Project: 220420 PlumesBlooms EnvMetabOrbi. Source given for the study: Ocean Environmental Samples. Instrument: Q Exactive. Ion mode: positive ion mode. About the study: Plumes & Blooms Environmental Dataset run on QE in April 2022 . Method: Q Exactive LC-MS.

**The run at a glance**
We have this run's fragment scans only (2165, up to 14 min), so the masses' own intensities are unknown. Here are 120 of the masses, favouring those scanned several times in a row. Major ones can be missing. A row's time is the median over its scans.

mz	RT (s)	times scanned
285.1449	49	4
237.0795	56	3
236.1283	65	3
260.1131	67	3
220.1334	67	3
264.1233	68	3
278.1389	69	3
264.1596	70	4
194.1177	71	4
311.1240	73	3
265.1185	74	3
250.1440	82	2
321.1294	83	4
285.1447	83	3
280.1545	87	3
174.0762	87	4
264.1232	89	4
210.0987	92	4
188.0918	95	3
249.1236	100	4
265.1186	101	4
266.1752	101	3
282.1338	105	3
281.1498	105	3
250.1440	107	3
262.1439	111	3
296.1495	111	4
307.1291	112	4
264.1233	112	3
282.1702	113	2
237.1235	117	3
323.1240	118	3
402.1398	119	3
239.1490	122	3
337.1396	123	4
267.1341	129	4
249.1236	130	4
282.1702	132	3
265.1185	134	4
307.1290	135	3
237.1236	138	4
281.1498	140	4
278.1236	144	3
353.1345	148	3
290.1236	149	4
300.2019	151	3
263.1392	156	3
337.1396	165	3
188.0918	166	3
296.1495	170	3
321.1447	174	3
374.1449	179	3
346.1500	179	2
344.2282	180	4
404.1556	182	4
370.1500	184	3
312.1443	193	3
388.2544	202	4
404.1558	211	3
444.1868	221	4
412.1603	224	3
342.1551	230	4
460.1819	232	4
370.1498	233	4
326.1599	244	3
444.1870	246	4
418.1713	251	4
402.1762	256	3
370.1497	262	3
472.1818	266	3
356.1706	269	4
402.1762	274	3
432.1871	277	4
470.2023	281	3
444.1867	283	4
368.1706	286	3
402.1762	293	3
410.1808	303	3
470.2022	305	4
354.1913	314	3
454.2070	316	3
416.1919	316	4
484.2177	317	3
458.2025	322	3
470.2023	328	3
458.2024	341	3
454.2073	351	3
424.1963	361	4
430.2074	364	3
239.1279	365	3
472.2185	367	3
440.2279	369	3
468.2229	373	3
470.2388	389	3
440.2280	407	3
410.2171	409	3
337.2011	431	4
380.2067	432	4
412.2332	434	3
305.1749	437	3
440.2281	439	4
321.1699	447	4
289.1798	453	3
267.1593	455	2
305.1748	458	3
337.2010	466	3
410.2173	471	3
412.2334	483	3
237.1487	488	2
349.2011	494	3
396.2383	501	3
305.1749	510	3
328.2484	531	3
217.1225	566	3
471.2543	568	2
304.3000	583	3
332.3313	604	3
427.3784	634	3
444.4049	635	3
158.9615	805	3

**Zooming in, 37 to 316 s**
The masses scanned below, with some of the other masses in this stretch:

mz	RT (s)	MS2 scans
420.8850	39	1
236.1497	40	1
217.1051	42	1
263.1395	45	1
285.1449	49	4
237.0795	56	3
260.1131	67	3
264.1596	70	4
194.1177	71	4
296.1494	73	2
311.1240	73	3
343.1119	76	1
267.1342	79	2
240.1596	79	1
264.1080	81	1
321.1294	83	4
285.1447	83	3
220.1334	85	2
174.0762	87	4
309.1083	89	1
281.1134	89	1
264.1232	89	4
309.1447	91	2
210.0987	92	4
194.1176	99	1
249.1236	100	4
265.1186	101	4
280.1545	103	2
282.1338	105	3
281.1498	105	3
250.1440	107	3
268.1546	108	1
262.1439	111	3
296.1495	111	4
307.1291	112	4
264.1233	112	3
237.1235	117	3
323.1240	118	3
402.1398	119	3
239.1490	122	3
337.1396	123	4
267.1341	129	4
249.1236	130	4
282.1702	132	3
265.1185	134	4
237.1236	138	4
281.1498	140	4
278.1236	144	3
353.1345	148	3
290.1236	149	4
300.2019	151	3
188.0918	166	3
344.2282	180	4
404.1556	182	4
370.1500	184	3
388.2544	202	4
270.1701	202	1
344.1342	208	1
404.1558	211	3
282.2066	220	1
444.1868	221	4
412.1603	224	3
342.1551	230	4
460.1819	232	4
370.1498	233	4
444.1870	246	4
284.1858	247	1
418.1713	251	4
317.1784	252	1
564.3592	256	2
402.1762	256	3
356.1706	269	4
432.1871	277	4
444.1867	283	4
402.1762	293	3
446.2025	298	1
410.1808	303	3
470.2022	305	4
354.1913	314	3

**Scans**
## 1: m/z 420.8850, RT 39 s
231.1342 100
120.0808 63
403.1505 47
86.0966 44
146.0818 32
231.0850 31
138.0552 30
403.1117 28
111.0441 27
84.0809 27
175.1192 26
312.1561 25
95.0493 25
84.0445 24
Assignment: Small ions: 146.0818 C6H12NO3+, 138.0552 C7H8NO2+, 120.0808 C8H10N+, 111.0441 C6H7O2+, 95.0493 C6H7O+, 86.0966 C5H12N+, 84.0809 C5H10N+, 84.0445 C4H6NO+. Possible markers: 120.0808 (phenylalanine immonium), 86.0966 (leucine or isoleucine immonium), 84.0809 (lysine or pipecolate immonium). No confident formula. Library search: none.

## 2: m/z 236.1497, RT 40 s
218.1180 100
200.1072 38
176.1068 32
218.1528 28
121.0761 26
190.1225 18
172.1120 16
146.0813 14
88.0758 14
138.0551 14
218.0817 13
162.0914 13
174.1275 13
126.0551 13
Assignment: Small ions: 174.1275 C12H16N+, 146.0813 C6H12NO3+, 121.0761 C7H9N2+, 88.0758 C4H10NO+. No confident formula. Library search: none.

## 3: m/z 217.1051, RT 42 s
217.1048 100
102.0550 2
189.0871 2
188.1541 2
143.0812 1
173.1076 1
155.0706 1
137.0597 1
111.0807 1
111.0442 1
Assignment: Small ions: 143.0812 C6H11N2O2+. No confident formula. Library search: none.

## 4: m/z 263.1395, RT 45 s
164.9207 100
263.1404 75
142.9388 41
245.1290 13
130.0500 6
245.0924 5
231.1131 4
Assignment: Composition C14H19N2O3+; not identified further. This scan alone may not settle the call. Some main peaks are unassigned, so the spectrum may be mixed.

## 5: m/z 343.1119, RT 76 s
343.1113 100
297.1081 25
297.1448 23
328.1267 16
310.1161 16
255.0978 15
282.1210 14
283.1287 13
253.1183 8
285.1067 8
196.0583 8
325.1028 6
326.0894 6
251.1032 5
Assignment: Tentative composition C12H20N2NaO8+. This ion alone may not settle the call.

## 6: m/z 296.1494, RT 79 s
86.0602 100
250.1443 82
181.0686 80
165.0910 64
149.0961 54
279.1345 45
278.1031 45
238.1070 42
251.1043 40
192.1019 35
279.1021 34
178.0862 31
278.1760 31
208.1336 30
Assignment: Ion C15H22NO5+, likely [M+H]+ of C15H21NO5; structure open. Confidence 0.84.
Assigned peaks: 86.0602 = C4H8NO+; 149.0961 = C10H13O+; 165.0910 = C10H13O2+; 178.0862 = C10H12NO2+; 192.1019 = C11H14NO2+; 208.1336 = C12H18NO2+ loss of C3H4O3; 238.1070 = C12H16NO4+ loss of C3H6O; 250.1443 = C14H20NO3+ loss of CH2O2

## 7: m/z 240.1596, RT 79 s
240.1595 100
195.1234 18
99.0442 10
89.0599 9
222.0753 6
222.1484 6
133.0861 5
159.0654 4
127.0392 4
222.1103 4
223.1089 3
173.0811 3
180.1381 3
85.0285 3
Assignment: Ion C13H22NO3+, likely [M+H]+ of C13H21NO3; structure open. Confidence 0.76.
Assigned peaks: 85.0285 = C4H5O2+; 99.0442 = C5H7O2+; 127.0392 = C6H7O3+; 180.1381 = C11H18NO+ loss of C2H4O2; 222.1484 = C13H20NO2+ loss of H2O; 240.1595 = C13H22NO3+ (precursor)

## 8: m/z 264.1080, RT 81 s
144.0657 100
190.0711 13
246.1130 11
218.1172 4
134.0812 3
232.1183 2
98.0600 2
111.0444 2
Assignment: Ion C10H18NO7+, likely [M+H]+ of C10H17NO7; structure open. Confidence 0.77.
Structure candidates for C10H17NO7 [M+H]+, most likely first: CC(O)C(NC(CCCC(=O)O)C(=O)O)C(=O)O: 10%; 2-acetamido-5-(2,3-dihydroxypropoxy)-5-oxopentanoic acid, CC(=O)NC(CCC(=O)OCC(O)CO)C(=O)O: 8%; not listed: 82%
Assigned peaks: 144.0657 = C6H10NO3+; 190.0711 = C7H12NO5+ loss of C3H6O2

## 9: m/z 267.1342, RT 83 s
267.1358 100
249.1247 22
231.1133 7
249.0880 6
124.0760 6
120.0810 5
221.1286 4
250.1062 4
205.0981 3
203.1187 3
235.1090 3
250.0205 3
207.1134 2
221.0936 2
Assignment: Composition C13H19N2O4+; not identified further.

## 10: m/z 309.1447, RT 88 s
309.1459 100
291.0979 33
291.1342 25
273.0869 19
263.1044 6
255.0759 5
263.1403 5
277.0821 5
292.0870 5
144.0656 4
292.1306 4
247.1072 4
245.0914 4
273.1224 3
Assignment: Composition C15H21N2O5+; not identified further. This scan alone may not settle the call.

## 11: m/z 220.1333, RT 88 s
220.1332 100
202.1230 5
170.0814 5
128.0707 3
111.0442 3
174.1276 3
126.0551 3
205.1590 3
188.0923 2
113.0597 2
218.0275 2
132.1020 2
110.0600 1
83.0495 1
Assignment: Ion C13H18NO2+, likely [M+H]+ of C13H17NO2; structure open. Confidence 0.77.
Assigned peaks: 83.0495 = C5H7O+; 110.0600 = C6H8NO+; 111.0442 = C6H7O2+; 113.0597 = C6H9O2+; 126.0551 = C6H8NO2+ loss of C7H10; 128.0707 = C6H10NO2+ loss of C7H8; 132.1020 = C6H14NO2+ loss of C7H4; 174.1276 = C12H16N+ loss of CH2O2; 202.1230 = C13H16NO+ loss of H2O; 220.1332 = C13H18NO2+ (precursor)

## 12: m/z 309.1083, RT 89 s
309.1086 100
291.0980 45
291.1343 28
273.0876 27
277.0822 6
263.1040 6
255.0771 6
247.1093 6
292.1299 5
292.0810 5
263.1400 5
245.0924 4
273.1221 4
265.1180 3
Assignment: Ion C14H17N2O6+, likely [M+H]+ of C14H16N2O6; structure open. Confidence 0.86.
Assigned peaks: 245.0924 = C13H13N2O3+ loss of CH2O2 + H2O; 255.0771 = C14H11N2O3+ loss of 3 H2O; 265.1180 = C13H17N2O4+ loss of CO2; 273.0876 = C14H13N2O4+ loss of 2 H2O; 277.0822 = C13H13N2O5+ loss of CH4O; 291.0980 = C14H15N2O5+ loss of H2O; 292.0810 = C14H14NO6+ loss of NH3; 309.1086 = C14H17N2O6+ (precursor)

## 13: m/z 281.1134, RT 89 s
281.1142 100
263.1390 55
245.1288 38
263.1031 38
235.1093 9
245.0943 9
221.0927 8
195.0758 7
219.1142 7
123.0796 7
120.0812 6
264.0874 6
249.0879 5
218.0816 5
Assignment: Tentative composition C13H17N2O5+. This ion alone may not settle the call.

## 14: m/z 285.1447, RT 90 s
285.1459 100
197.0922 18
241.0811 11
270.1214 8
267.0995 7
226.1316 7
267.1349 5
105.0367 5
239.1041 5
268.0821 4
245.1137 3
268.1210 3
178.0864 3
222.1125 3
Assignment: Tentatively Palythene, CC=CNC1=C(OC)C(=NCC(=O)O)CC(O)(CO)C1 or a related isomer (C13H20N2O5, [M+H]+). Confidence 0.51. Class: Carboxylic acids and derivatives.
Structure candidates for C13H20N2O5 [M+H]+, most likely first: Palythene, CC=CNC1=C(OC)C(=NCC(=O)O)CC(O)(CO)C1: 27%; not listed: 73%
Assigned peaks: 178.0864 = C10H12NO2+; 197.0922 = C9H13N2O3+ loss of C4H8O2; 222.1125 = C12H16NO3+ loss of CH5NO2; 226.1316 = C11H18N2O3+•; 245.1137 = C10H17N2O5+ loss of C3H4; 267.1349 = C13H19N2O4+ loss of H2O; 270.1214 = C12H18N2O5+•; 285.1459 = C13H21N2O5+ (precursor)

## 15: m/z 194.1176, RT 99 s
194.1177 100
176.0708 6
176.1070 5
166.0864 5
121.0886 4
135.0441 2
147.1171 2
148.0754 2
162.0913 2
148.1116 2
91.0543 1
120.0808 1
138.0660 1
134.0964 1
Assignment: Ion C11H16NO2+, likely [M+H]+ of C11H15NO2; structure open. Confidence 0.88.
Assigned peaks: 91.0543 = C7H7+; 120.0808 = C8H10N+ loss of C3H6O2; 121.0886 = C8H11N+•; 134.0964 = C9H12N+ loss of C2H4O2; 135.0441 = C8H7O2+ loss of C3H9N; 148.0754 = C9H10NO+ loss of C2H6O; 148.1116 = C10H14N+ loss of CH2O2; 162.0913 = C10H12NO+ loss of CH4O; 166.0864 = C9H12NO2+ loss of C2H4; 176.1070 = C11H14NO+ loss of H2O; 194.1177 = C11H16NO2+ (precursor)

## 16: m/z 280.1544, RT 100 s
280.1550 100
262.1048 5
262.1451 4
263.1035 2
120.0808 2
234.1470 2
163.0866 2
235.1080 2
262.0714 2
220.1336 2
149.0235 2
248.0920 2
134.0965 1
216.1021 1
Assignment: Tentative composition C15H22NO4+.

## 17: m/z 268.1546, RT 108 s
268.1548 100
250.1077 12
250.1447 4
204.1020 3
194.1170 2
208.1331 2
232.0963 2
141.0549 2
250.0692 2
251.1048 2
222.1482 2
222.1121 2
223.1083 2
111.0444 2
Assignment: Ion C14H22NO4+, likely [M+H]+ of C14H21NO4; structure open.

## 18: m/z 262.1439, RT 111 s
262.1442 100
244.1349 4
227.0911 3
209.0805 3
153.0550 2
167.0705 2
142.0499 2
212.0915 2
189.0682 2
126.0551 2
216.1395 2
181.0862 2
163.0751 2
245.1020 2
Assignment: Tentative composition C15H20NO3+. Confidence 0.76.
Assigned peaks: 126.0551 = C6H8NO2+; 142.0499 = C6H8NO3+; 153.0550 = C8H9O3+; 163.0751 = C10H11O2+ loss of C5H9NO; 167.0705 = C9H11O3+ loss of C6H9N; 181.0862 = C10H13O3+ loss of C5H7N; 216.1395 = C14H18NO+ loss of CH2O2; 262.1442 = C15H20NO3+ (precursor)

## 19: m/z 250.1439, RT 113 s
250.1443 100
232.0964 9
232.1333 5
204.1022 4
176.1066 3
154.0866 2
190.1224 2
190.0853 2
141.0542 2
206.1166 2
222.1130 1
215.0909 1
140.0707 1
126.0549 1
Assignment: Elutes with scan 17, and together they fit one molecule, C14H21NO4, as [M+H]+ there and [M+H-H2O]+ here. The ion is then C14H20NO3+.
Assigned peaks: 126.0549 = C6H8NO2+; 140.0707 = C7H10NO2+; 141.0542 = C7H9O3+; 154.0866 = C8H12NO2+ loss of C6H8O; 176.1066 = C11H14NO+ loss of C3H6O2; 190.1224 = C12H16NO+ loss of C2H4O2; 204.1022 = C12H14NO2+ loss of C2H6O; 222.1130 = C12H16NO3+ loss of C2H4; 232.1333 = C14H18NO2+ loss of H2O; 250.1443 = C14H20NO3+ (precursor)

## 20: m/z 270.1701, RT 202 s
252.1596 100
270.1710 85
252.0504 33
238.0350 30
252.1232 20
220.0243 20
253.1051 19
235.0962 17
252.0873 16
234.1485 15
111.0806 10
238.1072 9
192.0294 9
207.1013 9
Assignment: Tentative composition C14H24NO4+.

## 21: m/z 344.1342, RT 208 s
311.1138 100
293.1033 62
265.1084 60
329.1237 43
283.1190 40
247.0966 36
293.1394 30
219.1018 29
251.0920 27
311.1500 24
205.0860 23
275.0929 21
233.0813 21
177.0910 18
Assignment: Tentative composition C15H22NO8+.

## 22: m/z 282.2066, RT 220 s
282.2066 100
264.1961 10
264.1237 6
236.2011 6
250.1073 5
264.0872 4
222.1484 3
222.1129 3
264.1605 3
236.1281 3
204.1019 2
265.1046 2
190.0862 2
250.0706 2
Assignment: Tentative composition C16H28NO3+. This scan alone may not settle the call.

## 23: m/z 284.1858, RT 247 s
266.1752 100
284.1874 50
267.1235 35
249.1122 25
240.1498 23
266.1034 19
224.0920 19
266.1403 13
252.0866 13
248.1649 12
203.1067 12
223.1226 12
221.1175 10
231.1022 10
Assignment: Composition C15H26NO4+; not identified further.

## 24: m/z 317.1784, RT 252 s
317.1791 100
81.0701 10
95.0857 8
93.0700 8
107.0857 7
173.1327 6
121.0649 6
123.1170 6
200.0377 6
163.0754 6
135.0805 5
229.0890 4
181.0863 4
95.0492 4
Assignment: Small ions: 173.1327 C13H17+, 123.1170 C9H15+, 107.0857 C8H11+, 95.0857 C7H11+, 95.0492 C6H7O+, 93.0700 C7H9+, 81.0701 C6H9+. Ranked ion formulas (unconfirmed): C16H29O4S+, score 0.29. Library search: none.

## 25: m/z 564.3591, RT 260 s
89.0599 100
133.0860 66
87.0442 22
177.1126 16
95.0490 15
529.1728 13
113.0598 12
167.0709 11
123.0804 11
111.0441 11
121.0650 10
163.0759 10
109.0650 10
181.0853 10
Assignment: [M+NH4]+ of C24H50O13; best candidate, uncertain: dodecaethylene glycol, OCCOCCOCCOCCOCCOCCOCCOCCOCCOCCOCCOCCO. Confidence 0.63. Class: Organooxygen compounds.
Structure candidates for C24H50O13 [M+NH4]+, most likely first: dodecaethylene glycol, OCCOCCOCCOCCOCCOCCOCCOCCOCCOCCOCCOCCO: 63%; COC(COCCOCCOCCOCCOCCOCCOCCOCCOCCOCCO)OC: 5%; OCCOCCOCCOCCOCCOCCCCOCCOCCOCCOCCOCCOO: 3%; not listed: 29%
Assigned peaks: 87.0442 = C4H7O2+; 89.0599 = C4H9O2+; 95.0490 = C6H7O+; 109.0650 = C7H9O+; 111.0441 = C6H7O2+; 113.0598 = C6H9O2+; 121.0650 = C8H9O+; 123.0804 = C8H11O+; 133.0860 = C6H13O3+; 163.0759 = C10H11O2+; 167.0709 = C9H11O3+; 177.1126 = C8H17O4+; 181.0853 = C10H13O3+

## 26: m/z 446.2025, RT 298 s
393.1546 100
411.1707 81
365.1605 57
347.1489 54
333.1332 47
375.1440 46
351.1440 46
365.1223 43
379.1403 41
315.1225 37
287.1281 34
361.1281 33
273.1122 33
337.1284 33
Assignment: Ion C20H32NO10+, likely [M+NH4]+ of C20H28O10; structure open. Confidence 0.88.
Assigned peaks: 287.1281 = C17H19O4+; 315.1225 = C18H19O5+; 333.1332 = C18H21O6+; 337.1284 = C17H21O7+; 347.1489 = C19H23O6+; 351.1440 = C18H23O7+; 361.1281 = C19H21O7+; 365.1605 = C19H25O7+; 375.1440 = C20H23O7+; 379.1403 = C19H23O8+; 393.1546 = C20H25O8+ loss of 2 H2O + NH3

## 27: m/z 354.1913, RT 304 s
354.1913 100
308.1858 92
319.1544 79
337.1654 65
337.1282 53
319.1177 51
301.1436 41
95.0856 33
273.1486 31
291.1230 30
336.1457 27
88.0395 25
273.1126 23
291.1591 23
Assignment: Ion C18H28NO6+, likely [M+H]+ of C18H27NO6; structure open. Confidence 0.88. Class: Carboxylic acids and derivatives.
Assigned peaks: 88.0395 = C3H6NO2+; 95.0856 = C7H11+; 273.1126 = C16H17O4+; 273.1486 = C17H21O3+; 291.1230 = C16H19O5+; 291.1591 = C17H23O4+ loss of CH5NO2; 301.1436 = C18H21O4+ loss of 2 H2O + NH3; 308.1858 = C17H26NO4+ loss of CH2O2; 319.1544 = C18H23O5+ loss of H2O + NH3; 337.1654 = C18H25O6+ loss of NH3; 354.1913 = C18H28NO6+ (precursor)

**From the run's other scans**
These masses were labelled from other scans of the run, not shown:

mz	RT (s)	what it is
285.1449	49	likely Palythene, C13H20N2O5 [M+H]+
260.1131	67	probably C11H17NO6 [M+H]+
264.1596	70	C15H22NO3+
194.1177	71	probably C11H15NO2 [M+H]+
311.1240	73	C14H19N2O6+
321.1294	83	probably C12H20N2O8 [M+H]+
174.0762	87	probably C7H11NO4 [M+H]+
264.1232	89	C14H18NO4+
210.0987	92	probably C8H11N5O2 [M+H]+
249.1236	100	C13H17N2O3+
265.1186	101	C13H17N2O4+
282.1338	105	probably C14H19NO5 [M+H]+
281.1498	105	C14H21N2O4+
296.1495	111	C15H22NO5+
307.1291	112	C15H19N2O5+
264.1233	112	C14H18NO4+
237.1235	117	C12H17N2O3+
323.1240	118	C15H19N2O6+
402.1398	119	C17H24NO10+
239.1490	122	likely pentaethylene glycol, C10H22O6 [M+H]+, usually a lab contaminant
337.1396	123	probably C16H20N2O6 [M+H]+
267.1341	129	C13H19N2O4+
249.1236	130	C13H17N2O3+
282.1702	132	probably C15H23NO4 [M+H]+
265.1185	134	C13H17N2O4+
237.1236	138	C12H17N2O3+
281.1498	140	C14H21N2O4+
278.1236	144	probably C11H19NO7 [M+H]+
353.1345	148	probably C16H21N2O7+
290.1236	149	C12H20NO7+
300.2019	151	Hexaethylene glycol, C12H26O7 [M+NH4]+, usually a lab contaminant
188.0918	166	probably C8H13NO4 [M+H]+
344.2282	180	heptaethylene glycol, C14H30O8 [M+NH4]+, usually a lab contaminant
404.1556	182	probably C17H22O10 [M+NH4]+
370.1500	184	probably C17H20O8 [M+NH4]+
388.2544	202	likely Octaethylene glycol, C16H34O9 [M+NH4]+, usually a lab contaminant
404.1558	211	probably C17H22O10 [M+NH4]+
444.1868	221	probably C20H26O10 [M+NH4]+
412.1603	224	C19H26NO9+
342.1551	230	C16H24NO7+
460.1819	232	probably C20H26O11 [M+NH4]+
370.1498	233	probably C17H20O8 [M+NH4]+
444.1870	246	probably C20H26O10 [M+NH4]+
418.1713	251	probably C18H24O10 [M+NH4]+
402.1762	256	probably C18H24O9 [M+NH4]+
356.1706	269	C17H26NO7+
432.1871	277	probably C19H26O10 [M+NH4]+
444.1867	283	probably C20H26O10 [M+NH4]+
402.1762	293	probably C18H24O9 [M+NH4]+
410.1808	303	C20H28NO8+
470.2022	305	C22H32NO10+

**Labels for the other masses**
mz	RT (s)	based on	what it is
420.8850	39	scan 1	not assigned
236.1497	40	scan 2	not assigned
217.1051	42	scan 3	not assigned
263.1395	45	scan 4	probably C14H19N2O3+ (the spectrum may be mixed)
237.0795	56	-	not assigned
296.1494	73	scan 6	probably C15H21NO5 [M+H]+
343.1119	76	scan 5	tentatively C12H20N2NaO8+
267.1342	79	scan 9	probably C13H19N2O4+
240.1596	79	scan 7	probably C13H21NO3 [M+H]+
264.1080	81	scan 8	probably C10H17NO7 [M+H]+
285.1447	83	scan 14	tentatively Palythene or an isomer, C13H20N2O5 [M+H]+
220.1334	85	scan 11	probably C13H17NO2 [M+H]+
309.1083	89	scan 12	probably C14H16N2O6 [M+H]+
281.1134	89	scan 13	tentatively C13H17N2O5+
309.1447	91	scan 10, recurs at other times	probably C15H21N2O5+ (perhaps background, or a peak's tail)
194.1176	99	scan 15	probably C11H15NO2 [M+H]+
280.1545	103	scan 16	tentatively C15H22NO4+
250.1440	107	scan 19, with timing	probably [M+H-H2O]+ of the molecule that gives 268.1546 (C14H21NO4)
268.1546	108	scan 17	probably C14H21NO4 [M+H]+
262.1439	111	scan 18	tentatively C15H20NO3+
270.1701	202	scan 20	tentatively C14H24NO4+
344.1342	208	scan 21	tentatively C15H22NO8+
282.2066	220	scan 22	tentatively C16H28NO3+
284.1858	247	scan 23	probably C15H26NO4+
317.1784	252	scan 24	not assigned
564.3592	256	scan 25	tentatively dodecaethylene glycol, C24H50O13 [M+NH4]+, usually a lab contaminant
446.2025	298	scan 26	probably C20H28O10 [M+NH4]+
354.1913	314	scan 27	probably C18H27NO6 [M+H]+

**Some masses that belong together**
- At 108 s, 2 masses probably come from one molecule, C14H21NO4: 268.1546 [M+H]+ and 250.1440 [M+H-H2O]+.